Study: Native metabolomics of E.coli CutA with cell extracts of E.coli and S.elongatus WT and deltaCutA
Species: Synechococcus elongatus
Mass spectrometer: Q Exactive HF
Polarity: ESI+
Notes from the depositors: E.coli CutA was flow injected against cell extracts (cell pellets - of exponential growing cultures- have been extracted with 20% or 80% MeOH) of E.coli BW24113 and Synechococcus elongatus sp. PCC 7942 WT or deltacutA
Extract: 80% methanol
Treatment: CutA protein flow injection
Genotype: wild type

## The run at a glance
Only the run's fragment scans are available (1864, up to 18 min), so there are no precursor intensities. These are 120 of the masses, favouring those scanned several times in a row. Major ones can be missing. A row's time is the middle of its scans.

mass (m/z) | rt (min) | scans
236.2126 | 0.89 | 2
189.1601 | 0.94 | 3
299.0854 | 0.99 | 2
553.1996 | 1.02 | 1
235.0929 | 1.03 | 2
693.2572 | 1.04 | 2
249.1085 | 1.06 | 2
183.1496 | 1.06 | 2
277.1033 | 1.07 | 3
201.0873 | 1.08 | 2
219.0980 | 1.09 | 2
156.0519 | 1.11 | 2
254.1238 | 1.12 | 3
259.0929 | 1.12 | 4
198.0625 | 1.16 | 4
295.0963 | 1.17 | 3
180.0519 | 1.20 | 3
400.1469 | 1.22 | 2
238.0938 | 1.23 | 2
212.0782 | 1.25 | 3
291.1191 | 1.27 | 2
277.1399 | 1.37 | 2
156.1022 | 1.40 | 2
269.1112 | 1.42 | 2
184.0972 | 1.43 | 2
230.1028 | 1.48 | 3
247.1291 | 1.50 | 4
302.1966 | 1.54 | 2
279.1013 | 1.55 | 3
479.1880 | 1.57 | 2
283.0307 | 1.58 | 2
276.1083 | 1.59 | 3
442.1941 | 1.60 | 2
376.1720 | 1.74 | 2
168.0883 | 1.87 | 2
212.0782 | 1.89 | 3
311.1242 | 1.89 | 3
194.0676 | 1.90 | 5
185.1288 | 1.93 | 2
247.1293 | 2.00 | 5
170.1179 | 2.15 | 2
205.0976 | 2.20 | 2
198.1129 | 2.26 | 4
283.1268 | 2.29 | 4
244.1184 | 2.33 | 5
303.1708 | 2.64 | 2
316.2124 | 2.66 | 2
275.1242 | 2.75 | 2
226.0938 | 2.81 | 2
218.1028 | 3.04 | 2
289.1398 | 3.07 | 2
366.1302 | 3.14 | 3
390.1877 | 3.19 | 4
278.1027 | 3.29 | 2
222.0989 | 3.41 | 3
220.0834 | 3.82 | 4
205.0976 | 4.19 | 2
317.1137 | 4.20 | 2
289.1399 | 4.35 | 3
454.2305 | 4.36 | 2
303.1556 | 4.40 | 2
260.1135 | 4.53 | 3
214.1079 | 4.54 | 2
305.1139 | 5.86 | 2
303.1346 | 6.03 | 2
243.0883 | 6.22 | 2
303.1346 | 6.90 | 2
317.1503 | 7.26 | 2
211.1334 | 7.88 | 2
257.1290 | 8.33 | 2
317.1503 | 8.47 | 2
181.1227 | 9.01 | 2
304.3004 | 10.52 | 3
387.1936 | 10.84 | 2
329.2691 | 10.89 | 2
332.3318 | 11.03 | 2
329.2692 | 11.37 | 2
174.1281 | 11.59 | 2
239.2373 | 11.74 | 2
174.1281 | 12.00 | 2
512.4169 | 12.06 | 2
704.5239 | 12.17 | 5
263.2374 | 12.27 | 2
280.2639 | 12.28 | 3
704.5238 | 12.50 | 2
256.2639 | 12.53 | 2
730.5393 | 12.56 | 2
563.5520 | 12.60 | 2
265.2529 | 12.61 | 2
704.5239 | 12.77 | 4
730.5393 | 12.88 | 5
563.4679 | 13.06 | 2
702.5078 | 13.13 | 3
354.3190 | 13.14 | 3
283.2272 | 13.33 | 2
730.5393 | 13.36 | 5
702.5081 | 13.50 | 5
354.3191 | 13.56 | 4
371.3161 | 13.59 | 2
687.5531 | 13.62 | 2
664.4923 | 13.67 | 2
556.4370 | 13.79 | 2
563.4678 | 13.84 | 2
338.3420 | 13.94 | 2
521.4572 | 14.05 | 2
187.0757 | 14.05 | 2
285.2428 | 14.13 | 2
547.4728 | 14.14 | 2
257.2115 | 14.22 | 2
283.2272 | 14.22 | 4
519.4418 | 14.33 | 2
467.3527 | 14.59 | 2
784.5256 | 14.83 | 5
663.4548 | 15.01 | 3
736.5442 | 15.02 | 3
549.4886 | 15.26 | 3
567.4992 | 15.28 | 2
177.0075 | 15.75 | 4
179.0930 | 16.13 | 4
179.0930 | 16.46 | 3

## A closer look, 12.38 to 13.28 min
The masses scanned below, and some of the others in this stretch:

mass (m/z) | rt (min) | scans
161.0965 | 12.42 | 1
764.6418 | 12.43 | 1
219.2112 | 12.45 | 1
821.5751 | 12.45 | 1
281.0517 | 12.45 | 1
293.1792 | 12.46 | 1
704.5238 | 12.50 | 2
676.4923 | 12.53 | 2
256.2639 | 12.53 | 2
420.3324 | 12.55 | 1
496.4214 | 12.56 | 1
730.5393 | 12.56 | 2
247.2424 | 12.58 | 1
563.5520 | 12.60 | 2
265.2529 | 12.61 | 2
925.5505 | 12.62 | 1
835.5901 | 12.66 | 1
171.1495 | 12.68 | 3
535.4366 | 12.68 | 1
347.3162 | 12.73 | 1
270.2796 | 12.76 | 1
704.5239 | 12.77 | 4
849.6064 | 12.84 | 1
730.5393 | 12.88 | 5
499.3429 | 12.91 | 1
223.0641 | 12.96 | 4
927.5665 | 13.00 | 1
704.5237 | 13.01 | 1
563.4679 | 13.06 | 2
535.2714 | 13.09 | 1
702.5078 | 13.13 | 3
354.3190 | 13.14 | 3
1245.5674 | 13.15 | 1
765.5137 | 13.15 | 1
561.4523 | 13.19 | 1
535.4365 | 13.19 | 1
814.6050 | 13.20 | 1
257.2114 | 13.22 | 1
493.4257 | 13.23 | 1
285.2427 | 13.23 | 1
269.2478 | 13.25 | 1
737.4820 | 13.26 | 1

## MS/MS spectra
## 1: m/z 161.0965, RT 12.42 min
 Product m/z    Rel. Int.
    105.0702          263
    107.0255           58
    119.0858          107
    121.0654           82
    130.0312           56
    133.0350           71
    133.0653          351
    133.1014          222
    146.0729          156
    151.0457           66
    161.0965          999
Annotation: Ion formula C11H13O+; adduct and structure open. Estimated probability 1.00.
Fragment ions:
  105.0702: C8H9+ loss of C3H4O
  119.0858: C9H11+ loss of C2H2O
  121.0654: C8H9O+ loss of C3H4
  133.0653: C9H9O+ loss of C2H4
  133.1014: C10H13+ loss of CO
  146.0729: C10H10O+•
  161.0965: C11H13O+ precursor

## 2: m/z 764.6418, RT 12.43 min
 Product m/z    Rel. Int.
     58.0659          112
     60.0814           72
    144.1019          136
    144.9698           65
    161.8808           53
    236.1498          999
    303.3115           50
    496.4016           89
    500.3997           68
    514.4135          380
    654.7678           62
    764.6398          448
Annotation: Level 3: DGTS 36:2 | C46H85NO7 | [M+H]+.
Fragment ions:
  58.0659: C3H8N+
  144.1019: C7H14NO2+
  236.1498: C10H22NO5+
  496.4016: C29H54NO5+
  514.4135: C29H56NO6+
  764.6398: C46H86NO7+ precursor

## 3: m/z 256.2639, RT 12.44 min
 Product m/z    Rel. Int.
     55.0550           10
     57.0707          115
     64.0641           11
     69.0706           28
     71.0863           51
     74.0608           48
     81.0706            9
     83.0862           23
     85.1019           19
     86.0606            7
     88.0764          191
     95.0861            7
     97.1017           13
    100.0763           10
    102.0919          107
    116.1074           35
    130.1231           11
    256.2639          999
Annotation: [M+H]+ of C16H33NO; probably Palmitamide, CCCCCCCCCCCCCCCC(N)=O or a near isomer. Estimated probability 0.88.
Fragment ions:
  55.0550: C4H7+
  57.0707: C4H9+
  69.0706: C5H9+
  71.0863: C5H11+
  74.0608: C3H8NO+
  81.0706: C6H9+
  83.0862: C6H11+
  85.1019: C6H13+
  88.0764: C4H10NO+
  97.1017: C7H13+
  100.0763: C5H10NO+
  102.0919: C5H12NO+
  116.1074: C6H14NO+
  130.1231: C7H16NO+
  256.2639: C16H34NO+ precursor

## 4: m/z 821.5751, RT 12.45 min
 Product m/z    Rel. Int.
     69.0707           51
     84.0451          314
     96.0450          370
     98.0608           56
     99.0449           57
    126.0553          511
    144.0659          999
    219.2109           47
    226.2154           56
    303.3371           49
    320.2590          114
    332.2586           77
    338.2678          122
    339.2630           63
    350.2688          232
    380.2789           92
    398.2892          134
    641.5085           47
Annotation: Low-mass fragments fit 144.0659 C6H10NO3+, 126.0553 C6H8NO2+, 99.0449 C5H7O2+, 98.0608 C5H8NO+, 96.0450 C5H6NO+, 84.0451 C4H6NO+. Often a marker: 84.0451 (glutamate or glutamine fragment); isomers are possible.

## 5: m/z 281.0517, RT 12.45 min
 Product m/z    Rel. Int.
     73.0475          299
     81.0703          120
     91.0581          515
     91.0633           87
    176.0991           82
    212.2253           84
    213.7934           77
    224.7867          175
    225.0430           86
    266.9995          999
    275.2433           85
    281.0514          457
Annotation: Likely siloxane background ion. Estimated probability 0.95.

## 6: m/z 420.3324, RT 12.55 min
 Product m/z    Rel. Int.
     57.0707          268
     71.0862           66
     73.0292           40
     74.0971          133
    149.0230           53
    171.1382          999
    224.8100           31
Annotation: Tentatively Triethylene glycol bis(2-ethylhexanoate), CCCCC(CC)C(=O)OCCOCCOCCOC(=O)C(CC)CCCC (C22H42O6, [M+NH4]+). Estimated probability 0.61.
Fragment ions:
  57.0707: C4H9+
  71.0862: C5H11+
  73.0292: C3H5O2+
  171.1382: C10H19O2+
Possible structures for C22H42O6 [M+NH4]+ (probability):
  Triethylene glycol bis(2-ethylhexanoate), CCCCC(CC)C(=O)OCCOCCOCCOC(=O)C(CC)CCCC: 61%
  other: 39%

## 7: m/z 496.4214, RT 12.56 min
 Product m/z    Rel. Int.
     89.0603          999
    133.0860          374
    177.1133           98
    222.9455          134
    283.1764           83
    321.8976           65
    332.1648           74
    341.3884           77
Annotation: Likely formula C26H54O7 ([M+NH4]+, ion C26H58NO7+). Estimated probability 0.88.
Fragment ions:
  283.1764: C12H27O7+

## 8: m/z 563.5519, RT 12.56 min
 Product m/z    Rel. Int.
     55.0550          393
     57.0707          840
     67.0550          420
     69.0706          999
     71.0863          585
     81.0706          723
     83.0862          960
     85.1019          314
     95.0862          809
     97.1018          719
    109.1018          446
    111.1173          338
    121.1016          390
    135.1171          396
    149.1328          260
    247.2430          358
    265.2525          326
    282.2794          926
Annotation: Ion formula C36H71N2O2+; adduct and structure open. Estimated probability 1.00. Likely class: Fatty Acyls.
Fragment ions:
  55.0550: C4H7+
  57.0707: C4H9+
  67.0550: C5H7+
  69.0706: C5H9+
  71.0863: C5H11+
  81.0706: C6H9+
  83.0862: C6H11+
  85.1019: C6H13+
  95.0862: C7H11+
  97.1018: C7H13+
  109.1018: C8H13+
  111.1173: C8H15+
  121.1016: C9H13+
  135.1171: C10H15+
  149.1328: C11H17+
  247.2430: C18H31+
  282.2794: C18H36NO+

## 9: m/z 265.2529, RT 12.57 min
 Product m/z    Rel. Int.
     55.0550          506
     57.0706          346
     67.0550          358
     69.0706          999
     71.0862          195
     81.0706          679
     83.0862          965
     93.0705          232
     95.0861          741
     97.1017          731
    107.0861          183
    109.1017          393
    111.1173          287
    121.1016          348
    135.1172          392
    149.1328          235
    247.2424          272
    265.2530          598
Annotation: Ion formula C18H33O+; adduct and structure open. Estimated probability 1.00.
Fragment ions:
  55.0550: C4H7+
  57.0706: C4H9+
  67.0550: C5H7+
  69.0706: C5H9+
  71.0862: C5H11+
  81.0706: C6H9+
  83.0862: C6H11+
  93.0705: C7H9+
  95.0861: C7H11+
  97.1017: C7H13+
  107.0861: C8H11+
  109.1017: C8H13+
  111.1173: C8H15+
  121.1016: C9H13+
  135.1172: C10H15+
  149.1328: C11H17+
  247.2424: C18H31+ loss of H2O
  265.2530: C18H33O+ precursor

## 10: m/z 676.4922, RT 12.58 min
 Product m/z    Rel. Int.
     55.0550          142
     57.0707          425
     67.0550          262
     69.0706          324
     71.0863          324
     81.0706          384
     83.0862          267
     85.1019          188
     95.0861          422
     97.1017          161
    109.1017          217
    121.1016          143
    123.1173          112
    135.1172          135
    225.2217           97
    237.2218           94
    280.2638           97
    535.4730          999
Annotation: Fragments are those of a phosphatidylethanolamine. Mass fits PE 31:1, C36H70NO8P, as [M+H]+.
Fragment ions:
  55.0550: C4H7+
  57.0707: C4H9+
  67.0550: C5H7+
  69.0706: C5H9+
  71.0863: C5H11+
  81.0706: C6H9+
  83.0862: C6H11+
  85.1019: C6H13+
  95.0861: C7H11+
  97.1017: C7H13+
  109.1017: C8H13+
  121.1016: C9H13+
  123.1173: C9H15+
  135.1172: C10H15+
  225.2217: C15H29O+
  237.2218: C16H29O+
  280.2638: C18H34NO+
  535.4730: C34H63O4+

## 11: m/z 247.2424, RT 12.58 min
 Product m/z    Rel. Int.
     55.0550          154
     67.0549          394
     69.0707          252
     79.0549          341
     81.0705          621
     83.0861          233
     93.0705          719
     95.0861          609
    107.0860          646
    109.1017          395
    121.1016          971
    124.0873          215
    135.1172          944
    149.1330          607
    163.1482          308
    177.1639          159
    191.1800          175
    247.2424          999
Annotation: Ion formula C18H31+; adduct and structure open. Estimated probability 1.00.
Fragment ions:
  55.0550: C4H7+
  67.0549: C5H7+
  69.0707: C5H9+
  79.0549: C6H7+
  81.0705: C6H9+
  83.0861: C6H11+
  93.0705: C7H9+
  95.0861: C7H11+
  107.0860: C8H11+
  109.1017: C8H13+
  121.1016: C9H13+
  135.1172: C10H15+
  149.1330: C11H17+ loss of C7H14
  163.1482: C12H19+ loss of C6H12
  177.1639: C13H21+ loss of C5H10
  191.1800: C14H23+ loss of C4H8
  247.2424: C18H31+ precursor

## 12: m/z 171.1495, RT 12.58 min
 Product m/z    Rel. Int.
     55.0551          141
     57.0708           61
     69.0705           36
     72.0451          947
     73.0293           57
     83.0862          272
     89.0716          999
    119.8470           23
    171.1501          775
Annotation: Likely formula C9H18N2O ([M+H]+, ion C9H19N2O+). Estimated probability 0.90.
Fragment ions:
  55.0551: C4H7+
  57.0708: C4H9+
  72.0451: C3H6NO+ loss of C6H13N
  83.0862: C6H11+ loss of C3H8N2O
  89.0716: C3H9N2O+ loss of C6H10
  171.1501: C9H19N2O+ precursor
Possible structures for C9H18N2O [M+H]+ (probability):
  3-Cyclohexyl-1,1-dimethylurea, CN(C)C(=O)NC1CCCCC1: 28%
  other: 72%

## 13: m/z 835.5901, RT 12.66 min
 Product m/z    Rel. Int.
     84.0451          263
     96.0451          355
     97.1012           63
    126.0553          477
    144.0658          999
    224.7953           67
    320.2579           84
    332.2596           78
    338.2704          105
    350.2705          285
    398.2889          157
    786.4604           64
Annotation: Low-mass fragments fit 144.0658 C6H10NO3+, 126.0553 C6H8NO2+, 97.1012 C7H13+, 96.0451 C5H6NO+, 84.0451 C4H6NO+. Often a marker: 84.0451 (glutamate or glutamine fragment); isomers are possible.

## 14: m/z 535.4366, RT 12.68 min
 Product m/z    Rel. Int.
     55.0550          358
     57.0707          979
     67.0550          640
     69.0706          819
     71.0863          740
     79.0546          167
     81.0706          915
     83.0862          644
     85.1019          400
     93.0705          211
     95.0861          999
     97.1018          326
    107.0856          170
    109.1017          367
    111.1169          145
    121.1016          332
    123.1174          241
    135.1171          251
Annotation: Low-mass fragments fit 135.1171 C10H15+, 123.1174 C9H15+, 121.1016 C9H13+, 111.1169 C8H15+, 109.1017 C8H13+, 107.0856 C8H11+, 97.1018 C7H13+, 95.0861 C7H11+, 93.0705 C7H9+, 85.1019 C6H13+, 83.0862 C6H11+, 81.0706 C6H9+, 79.0546 C6H7+, 69.0706 C5H9+.

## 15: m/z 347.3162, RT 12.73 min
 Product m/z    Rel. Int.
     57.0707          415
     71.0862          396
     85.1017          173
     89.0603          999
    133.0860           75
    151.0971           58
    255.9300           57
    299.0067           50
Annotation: Tentatively 2-[2-(2-tetradecoxyethoxy)ethoxy]ethanol, CCCCCCCCCCCCCCOCCOCCOCCO or a related isomer (C20H42O4, [M+H]+). Estimated probability 0.52. Likely class: Organooxygen compounds.
Fragment ions:
  57.0707: C4H9+
  71.0862: C5H11+
  85.1017: C6H13+
  151.0971: C6H15O4+
Possible structures for C20H42O4 [M+H]+ (probability):
  2-[2-(2-tetradecoxyethoxy)ethoxy]ethanol, CCCCCCCCCCCCCCOCCOCCOCCO: 41%
  other: 59%

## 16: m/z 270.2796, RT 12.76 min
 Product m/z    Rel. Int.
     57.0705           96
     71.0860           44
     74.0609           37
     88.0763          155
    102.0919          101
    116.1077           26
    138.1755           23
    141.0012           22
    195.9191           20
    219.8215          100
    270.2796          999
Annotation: Tentatively Heptadecanamide, CCCCCCCCCCCCCCCCC(N)=O or a related isomer (C17H35NO, [M+H]+). Estimated probability 0.56.
Fragment ions:
  57.0705: C4H9+
  71.0860: C5H11+
  74.0609: C3H8NO+
  88.0763: C4H10NO+
  102.0919: C5H12NO+
  116.1077: C6H14NO+
  270.2796: C17H36NO+ precursor

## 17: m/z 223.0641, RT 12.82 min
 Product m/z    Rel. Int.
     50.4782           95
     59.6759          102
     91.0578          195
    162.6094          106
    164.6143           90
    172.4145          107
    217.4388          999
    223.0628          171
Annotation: Likely metal adduct ion. This scan alone may not settle the call. Estimated probability 0.82.

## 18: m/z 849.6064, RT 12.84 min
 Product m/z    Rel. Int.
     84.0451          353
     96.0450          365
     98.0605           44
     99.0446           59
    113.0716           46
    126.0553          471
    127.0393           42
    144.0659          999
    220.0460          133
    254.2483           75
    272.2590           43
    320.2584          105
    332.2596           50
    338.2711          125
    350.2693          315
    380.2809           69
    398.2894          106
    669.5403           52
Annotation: Low-mass fragments fit 144.0659 C6H10NO3+, 126.0553 C6H8NO2+, 99.0446 C5H7O2+, 96.0450 C5H6NO+, 84.0451 C4H6NO+. Often a marker: 84.0451 (glutamate or glutamine fragment); isomers are possible.

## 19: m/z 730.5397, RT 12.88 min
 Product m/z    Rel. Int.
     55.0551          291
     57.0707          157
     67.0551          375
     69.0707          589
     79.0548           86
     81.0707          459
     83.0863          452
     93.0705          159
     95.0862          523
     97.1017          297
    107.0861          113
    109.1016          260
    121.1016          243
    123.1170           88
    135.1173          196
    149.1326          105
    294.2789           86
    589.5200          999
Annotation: Fragments are those of a phosphatidylethanolamine. Mass fits PE 35:2, C40H76NO8P, as [M+H]+.
Fragment ions:
  55.0551: C4H7+
  57.0707: C4H9+
  67.0551: C5H7+
  69.0707: C5H9+
  79.0548: C6H7+
  81.0707: C6H9+
  83.0863: C6H11+
  93.0705: C7H9+
  95.0862: C7H11+
  97.1017: C7H13+
  107.0861: C8H11+
  109.1016: C8H13+
  121.1016: C9H13+
  123.1170: C9H15+
  135.1173: C10H15+
  149.1326: C11H17+
  589.5200: C38H69O4+

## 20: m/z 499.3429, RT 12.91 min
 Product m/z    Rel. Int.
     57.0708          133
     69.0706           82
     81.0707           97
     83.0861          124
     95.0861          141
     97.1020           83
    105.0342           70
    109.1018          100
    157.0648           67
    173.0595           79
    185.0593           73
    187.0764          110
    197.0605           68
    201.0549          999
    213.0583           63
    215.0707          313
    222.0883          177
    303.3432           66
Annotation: Likely formula C31H46O5 ([M+H]+, ion C31H47O5+). Estimated probability 0.77.
Fragment ions:
  57.0708: C4H9+
  69.0706: C5H9+
  81.0707: C6H9+
  83.0861: C6H11+
  95.0861: C7H11+
  97.1020: C7H13+
  105.0342: C7H5O+
  109.1018: C8H13+
  157.0648: C11H9O+
  173.0595: C11H9O2+
  187.0764: C12H11O2+
  197.0605: C13H9O2+
  201.0549: C12H9O3+
  215.0707: C13H11O3+

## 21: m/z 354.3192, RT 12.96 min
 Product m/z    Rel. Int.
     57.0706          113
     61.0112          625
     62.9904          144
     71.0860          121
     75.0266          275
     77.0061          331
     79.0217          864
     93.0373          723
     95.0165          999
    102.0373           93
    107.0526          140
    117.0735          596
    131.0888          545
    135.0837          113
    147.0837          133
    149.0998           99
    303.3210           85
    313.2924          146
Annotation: Low-mass fragments fit 71.0860 C5H11+, 57.0706 C4H9+.

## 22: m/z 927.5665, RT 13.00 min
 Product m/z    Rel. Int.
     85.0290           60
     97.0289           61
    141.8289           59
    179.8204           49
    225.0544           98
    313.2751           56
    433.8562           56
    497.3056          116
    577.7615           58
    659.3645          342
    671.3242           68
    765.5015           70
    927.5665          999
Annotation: Low-mass fragments fit 97.0289 C5H5O2+, 85.0290 C4H5O2+.

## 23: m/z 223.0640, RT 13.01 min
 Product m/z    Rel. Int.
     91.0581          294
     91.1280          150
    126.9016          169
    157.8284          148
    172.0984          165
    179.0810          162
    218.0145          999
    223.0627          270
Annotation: Likely metal adduct ion. This scan alone may not settle the call. Estimated probability 0.82.

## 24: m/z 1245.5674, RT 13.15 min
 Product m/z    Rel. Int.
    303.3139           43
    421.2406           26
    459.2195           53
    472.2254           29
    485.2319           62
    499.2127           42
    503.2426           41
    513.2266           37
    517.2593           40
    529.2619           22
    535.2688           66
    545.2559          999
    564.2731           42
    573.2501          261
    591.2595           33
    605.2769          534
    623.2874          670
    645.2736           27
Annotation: Tentative composition C72H77N8O12+. Much of the strong signal is not assigned to this ion.

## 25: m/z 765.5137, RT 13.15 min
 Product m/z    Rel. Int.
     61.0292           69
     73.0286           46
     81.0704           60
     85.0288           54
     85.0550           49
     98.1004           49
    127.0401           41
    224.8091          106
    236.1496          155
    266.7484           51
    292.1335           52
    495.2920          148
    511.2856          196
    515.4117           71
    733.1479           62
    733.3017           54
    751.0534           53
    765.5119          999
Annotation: Low-mass fragments fit 85.0288 C4H5O2+, 81.0704 C6H9+, 73.0286 C3H5O2+.

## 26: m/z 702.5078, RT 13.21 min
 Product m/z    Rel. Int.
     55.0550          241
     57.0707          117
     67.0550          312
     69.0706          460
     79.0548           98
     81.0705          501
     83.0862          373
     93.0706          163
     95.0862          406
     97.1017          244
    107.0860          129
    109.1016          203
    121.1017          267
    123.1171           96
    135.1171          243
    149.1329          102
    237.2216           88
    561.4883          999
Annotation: phosphatidylethanolamine; PE 33:2; C38H72NO8P; [M+H]+. Only the total of carbons and double bonds is known.
Fragment ions:
  55.0550: C4H7+
  57.0707: C4H9+
  67.0550: C5H7+
  69.0706: C5H9+
  79.0548: C6H7+
  81.0705: C6H9+
  83.0862: C6H11+
  93.0706: C7H9+
  95.0862: C7H11+
  97.1017: C7H13+
  107.0860: C8H11+
  109.1016: C8H13+
  121.1017: C9H13+
  123.1171: C9H15+
  135.1171: C10H15+
  149.1329: C11H17+
  237.2216: C16H29O+

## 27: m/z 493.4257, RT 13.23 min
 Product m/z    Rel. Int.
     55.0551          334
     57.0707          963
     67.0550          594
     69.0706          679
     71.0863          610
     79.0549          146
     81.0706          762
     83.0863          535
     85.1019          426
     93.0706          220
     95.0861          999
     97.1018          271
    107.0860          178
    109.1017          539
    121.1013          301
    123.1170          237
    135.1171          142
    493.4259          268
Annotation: Tentative composition C31H57O4+.
Fragment ions:
  55.0551: C4H7+
  57.0707: C4H9+
  67.0550: C5H7+
  69.0706: C5H9+
  71.0863: C5H11+
  79.0549: C6H7+
  81.0706: C6H9+
  83.0863: C6H11+
  85.1019: C6H13+
  93.0706: C7H9+
  95.0861: C7H11+
  97.1018: C7H13+
  107.0860: C8H11+
  109.1017: C8H13+
  121.1013: C9H13+
  123.1170: C9H15+
  135.1171: C10H15+
  493.4259: C31H57O4+ precursor

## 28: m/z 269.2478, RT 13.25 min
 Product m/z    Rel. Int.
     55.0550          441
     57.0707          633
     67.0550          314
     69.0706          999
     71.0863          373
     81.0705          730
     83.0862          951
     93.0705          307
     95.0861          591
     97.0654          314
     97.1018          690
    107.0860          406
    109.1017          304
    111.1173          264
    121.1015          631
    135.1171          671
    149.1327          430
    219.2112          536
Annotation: Ion formula C17H33O2+; adduct and structure open. Estimated probability 1.00. Likely class: Fatty Acyls.
Fragment ions:
  55.0550: C4H7+
  57.0707: C4H9+
  67.0550: C5H7+
  69.0706: C5H9+
  71.0863: C5H11+
  81.0705: C6H9+
  83.0862: C6H11+
  93.0705: C7H9+
  95.0861: C7H11+
  97.0654: C6H9O+
  97.1018: C7H13+
  107.0860: C8H11+
  109.1017: C8H13+
  111.1173: C8H15+
  121.1015: C9H13+
  135.1171: C10H15+
  219.2112: C16H27+
Possible structures for C17H34O3 [M+H-H2O]+ (probability):
  methyl 7-hydroxyhexadecanoate, CCCCCCCCCC(O)CCCCCC(=O)OC: 7%
  methyl 10-hydroxyhexadecanoate, CCCCCCC(O)CCCCCCCCC(=O)OC: 7%
  methyl 8-hydroxyhexadecanoate, CCCCCCCCC(O)CCCCCCC(=O)OC: 6%
  methyl 6-hydroxyhexadecanoate, CCCCCCCCCCC(O)CCCCC(=O)OC: 5%
  methyl 9-hydroxyhexadecanoate, CCCCCCCC(O)CCCCCCCC(=O)OC: 3%
  other: 72%

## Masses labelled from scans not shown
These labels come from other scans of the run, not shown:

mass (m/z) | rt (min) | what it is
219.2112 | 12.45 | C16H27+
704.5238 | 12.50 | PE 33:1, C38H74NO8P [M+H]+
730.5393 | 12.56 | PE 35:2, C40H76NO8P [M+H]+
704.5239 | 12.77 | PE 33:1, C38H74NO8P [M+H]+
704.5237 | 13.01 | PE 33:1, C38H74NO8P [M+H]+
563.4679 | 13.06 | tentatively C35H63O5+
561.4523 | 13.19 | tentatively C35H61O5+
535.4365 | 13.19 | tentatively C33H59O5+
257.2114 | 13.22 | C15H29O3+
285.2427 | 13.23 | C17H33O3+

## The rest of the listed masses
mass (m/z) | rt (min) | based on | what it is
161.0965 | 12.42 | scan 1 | C11H13O+
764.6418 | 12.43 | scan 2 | DGTS 36:2, C46H85NO7 [M+H]+
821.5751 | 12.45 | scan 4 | no label
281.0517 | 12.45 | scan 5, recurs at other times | probably a siloxane background ion (perhaps background, or a peak's tail)
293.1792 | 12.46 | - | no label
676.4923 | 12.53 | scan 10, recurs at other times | PE 31:1, C36H70NO8P [M+H]+ (perhaps background, or a peak's tail)
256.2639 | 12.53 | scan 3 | likely Palmitamide or an isomer, C16H33NO [M+H]+, usually a lab contaminant
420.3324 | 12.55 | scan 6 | tentatively Triethylene glycol bis(2-ethylhexanoate), C22H42O6 [M+NH4]+, usually a lab contaminant
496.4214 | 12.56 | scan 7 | probably C26H54O7 [M+NH4]+
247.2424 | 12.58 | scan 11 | C18H31+
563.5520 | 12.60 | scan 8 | C36H71N2O2+
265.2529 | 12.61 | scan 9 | C18H33O+
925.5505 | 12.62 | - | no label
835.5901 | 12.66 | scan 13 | no label
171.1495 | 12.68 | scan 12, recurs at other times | probably C9H18N2O [M+H]+ (perhaps background, or a peak's tail)
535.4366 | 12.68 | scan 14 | no label
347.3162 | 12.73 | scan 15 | tentatively 2-[2-(2-tetradecoxyethoxy)ethoxy]ethanol or an isomer, C20H42O4 [M+H]+, usually a lab contaminant
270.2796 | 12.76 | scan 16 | tentatively Heptadecanamide or an isomer, C17H35NO [M+H]+, usually a lab contaminant
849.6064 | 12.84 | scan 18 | no label
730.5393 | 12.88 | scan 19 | PE 35:2, C40H76NO8P [M+H]+
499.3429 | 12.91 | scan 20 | probably C31H46O5 [M+H]+
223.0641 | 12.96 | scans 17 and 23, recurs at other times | probably a metal adduct ion (perhaps background, or a peak's tail)
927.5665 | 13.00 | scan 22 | no label
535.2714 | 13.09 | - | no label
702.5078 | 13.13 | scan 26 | PE 33:2, C38H72NO8P [M+H]+
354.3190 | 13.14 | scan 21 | no label
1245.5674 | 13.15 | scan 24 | tentatively C72H77N8O12+ (the spectrum may be mixed)
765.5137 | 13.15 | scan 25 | no label
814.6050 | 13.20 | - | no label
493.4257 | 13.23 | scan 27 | tentatively C31H57O4+
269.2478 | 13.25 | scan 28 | C17H33O2+
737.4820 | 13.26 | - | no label